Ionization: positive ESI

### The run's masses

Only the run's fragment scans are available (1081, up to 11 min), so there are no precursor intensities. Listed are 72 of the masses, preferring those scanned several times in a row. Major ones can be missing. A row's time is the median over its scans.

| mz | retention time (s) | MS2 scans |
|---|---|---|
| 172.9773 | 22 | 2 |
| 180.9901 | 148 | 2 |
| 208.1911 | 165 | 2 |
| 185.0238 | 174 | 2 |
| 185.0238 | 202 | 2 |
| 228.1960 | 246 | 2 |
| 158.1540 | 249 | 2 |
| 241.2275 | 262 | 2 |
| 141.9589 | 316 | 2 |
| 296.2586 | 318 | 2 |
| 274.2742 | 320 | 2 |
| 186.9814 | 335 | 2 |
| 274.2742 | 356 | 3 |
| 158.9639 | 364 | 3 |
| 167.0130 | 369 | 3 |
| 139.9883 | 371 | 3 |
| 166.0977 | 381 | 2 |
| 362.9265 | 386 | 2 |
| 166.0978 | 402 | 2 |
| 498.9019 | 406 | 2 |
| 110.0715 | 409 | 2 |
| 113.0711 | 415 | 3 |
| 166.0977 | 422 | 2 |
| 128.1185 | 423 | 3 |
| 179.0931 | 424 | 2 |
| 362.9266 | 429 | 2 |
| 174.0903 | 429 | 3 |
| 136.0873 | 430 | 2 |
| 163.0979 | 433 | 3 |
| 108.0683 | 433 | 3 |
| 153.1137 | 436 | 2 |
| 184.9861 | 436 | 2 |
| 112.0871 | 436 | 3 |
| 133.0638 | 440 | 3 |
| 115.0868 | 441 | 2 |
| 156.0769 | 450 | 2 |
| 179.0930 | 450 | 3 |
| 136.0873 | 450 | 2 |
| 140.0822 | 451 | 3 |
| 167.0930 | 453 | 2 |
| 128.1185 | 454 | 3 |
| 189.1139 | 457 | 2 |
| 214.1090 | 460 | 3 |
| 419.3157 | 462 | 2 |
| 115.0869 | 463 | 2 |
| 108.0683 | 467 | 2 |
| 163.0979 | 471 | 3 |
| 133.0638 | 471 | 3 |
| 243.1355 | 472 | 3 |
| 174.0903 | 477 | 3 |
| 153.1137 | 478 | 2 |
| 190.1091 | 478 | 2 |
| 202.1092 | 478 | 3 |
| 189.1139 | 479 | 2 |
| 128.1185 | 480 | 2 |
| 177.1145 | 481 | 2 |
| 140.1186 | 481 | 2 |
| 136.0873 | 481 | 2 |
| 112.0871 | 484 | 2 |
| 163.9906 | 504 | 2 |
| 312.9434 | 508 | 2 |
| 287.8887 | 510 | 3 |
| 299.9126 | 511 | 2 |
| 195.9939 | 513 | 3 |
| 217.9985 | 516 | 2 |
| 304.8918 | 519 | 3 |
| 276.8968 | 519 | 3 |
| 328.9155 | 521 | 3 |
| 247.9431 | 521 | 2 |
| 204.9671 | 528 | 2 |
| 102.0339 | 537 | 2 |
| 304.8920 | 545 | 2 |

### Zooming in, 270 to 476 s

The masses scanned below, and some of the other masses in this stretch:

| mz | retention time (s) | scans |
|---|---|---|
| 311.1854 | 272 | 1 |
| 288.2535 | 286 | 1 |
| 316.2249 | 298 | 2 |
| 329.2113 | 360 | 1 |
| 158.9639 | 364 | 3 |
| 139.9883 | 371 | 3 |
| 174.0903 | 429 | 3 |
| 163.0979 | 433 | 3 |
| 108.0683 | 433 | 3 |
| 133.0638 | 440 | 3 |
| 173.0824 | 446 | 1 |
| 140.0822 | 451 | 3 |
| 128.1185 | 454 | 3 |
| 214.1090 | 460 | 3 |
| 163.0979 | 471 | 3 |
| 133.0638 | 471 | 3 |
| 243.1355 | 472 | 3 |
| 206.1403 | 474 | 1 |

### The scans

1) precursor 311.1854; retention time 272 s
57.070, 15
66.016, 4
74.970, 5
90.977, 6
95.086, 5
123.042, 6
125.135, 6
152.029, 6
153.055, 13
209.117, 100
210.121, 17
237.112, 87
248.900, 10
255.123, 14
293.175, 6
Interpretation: Tentative composition C17H27O5+.
Peak formulas, by exact mass: m/z 57.070 C4H9+; m/z 95.086 C7H11+; m/z 153.055 C8H9O3+; m/z 209.117 C12H17O3+; m/z 237.112 C13H17O4+; m/z 255.123 C13H19O5+; m/z 293.175 C17H25O4+

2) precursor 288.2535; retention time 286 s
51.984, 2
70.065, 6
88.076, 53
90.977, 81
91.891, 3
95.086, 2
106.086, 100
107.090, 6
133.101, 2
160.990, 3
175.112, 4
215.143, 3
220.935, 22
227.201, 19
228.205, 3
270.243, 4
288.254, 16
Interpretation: [M+H]+ of C16H33NO3: Lauryl diethanolamide, CCCCCCCCCCCC(=O)N(CCO)CCO, or an isomer much like it. Likely class: Fatty Acyls.
Peak formulas, by exact mass: m/z 70.065 C4H8N+; m/z 88.076 C4H10NO+; m/z 106.086 C4H12NO2+; m/z 227.201 C14H27O2+; m/z 270.243 C16H32NO2+; m/z 288.254 precursor

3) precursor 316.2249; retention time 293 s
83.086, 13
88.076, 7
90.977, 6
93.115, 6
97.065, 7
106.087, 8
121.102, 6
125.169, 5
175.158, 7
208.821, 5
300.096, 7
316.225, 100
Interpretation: Ion formula C18H31NNaO2+; adduct and structure open. This ion alone may not settle the call.
Peak formulas, by exact mass: m/z 83.086 C6H11+; m/z 88.076 C4H10NO+; m/z 97.065 C6H9O+; m/z 106.087 C4H12NO2+; m/z 121.102 C9H13+; m/z 316.225 precursor

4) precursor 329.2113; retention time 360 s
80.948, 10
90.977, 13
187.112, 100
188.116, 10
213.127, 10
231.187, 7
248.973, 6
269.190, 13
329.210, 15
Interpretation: Likely formula C21H28O3 ([M+H]+, ion C21H29O3+). Likely class: Prenol lipids.
Chance of each structure for C21H28O3 [M+H]+: 0.49 methyl 7-oxodehydroabietate, COC(=O)C1(C)CCCC2(C)c3ccc(C(C)C)cc3C(=O)CC12; 0.14 COC(=O)C1(C)CCCC2(C)c3cc(O)c(C(C)C)cc3C=CC12; 0.06 C=C(C)c1cc(O)cc2c1CCC1C(C)(C(=O)OC)CCCC21C; 0.31 other
Peak formulas, by exact mass: m/z 187.112 C13H15O+; m/z 213.127 C15H17O+; m/z 269.190 C19H25O+; m/z 329.210 precursor

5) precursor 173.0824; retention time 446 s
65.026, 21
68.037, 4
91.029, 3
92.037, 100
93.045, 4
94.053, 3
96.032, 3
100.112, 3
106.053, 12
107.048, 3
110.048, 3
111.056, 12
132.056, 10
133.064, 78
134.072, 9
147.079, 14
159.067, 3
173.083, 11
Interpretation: Ion formula C9H9N4+; adduct and structure open. Possibly formed in the source.
Peak formulas, by exact mass: m/z 65.026 C4H3N+•; m/z 92.037 C5H4N2+•; m/z 106.053 C6H6N2+•; m/z 132.056 C7H6N3+; m/z 133.064 C7H7N3+•; m/z 134.072 C7H8N3+; m/z 147.079 C8H9N3+•; m/z 173.083 precursor

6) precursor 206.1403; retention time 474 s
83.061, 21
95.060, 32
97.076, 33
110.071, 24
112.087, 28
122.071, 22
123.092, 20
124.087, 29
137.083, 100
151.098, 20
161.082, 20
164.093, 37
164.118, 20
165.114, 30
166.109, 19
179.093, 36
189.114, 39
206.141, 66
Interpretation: Tentative composition C10H16N5+.
Peak formulas, by exact mass: m/z 83.061 C4H7N2+; m/z 95.060 C5H7N2+; m/z 97.076 C5H9N2+; m/z 110.071 C5H8N3+; m/z 112.087 C5H10N3+; m/z 122.071 C6H8N3+; m/z 123.092 C7H11N2+; m/z 124.087 C6H10N3+; m/z 137.083 C6H9N4+; m/z 151.098 C7H11N4+; m/z 161.082 C8H9N4+; m/z 164.093 C7H10N5+; m/z 164.118 C9H14N3+; m/z 165.114 C8H13N4+; m/z 166.109 C7H12N5+; m/z 189.114 C10H13N4+; m/z 206.141 precursor

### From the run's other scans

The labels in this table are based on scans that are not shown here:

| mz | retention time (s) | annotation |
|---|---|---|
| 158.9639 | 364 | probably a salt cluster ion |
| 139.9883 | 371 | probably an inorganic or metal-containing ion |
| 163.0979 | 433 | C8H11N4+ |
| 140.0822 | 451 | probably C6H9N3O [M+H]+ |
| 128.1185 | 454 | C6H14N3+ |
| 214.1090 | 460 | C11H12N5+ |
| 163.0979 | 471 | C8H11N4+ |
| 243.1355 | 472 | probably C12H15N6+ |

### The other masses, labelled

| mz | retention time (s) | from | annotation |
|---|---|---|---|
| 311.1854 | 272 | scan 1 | tentatively C17H27O5+ |
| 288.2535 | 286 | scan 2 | Lauryl diethanolamide or an isomer, C16H33NO3 [M+H]+, usually a lab contaminant |
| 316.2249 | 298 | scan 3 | probably C18H31NNaO2+ |
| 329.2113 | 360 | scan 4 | probably C21H28O3 [M+H]+ |
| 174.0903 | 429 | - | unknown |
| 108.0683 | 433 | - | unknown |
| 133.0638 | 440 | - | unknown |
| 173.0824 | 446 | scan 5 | probably C9H9N4+ |
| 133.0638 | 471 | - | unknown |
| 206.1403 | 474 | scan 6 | tentatively C10H16N5+ |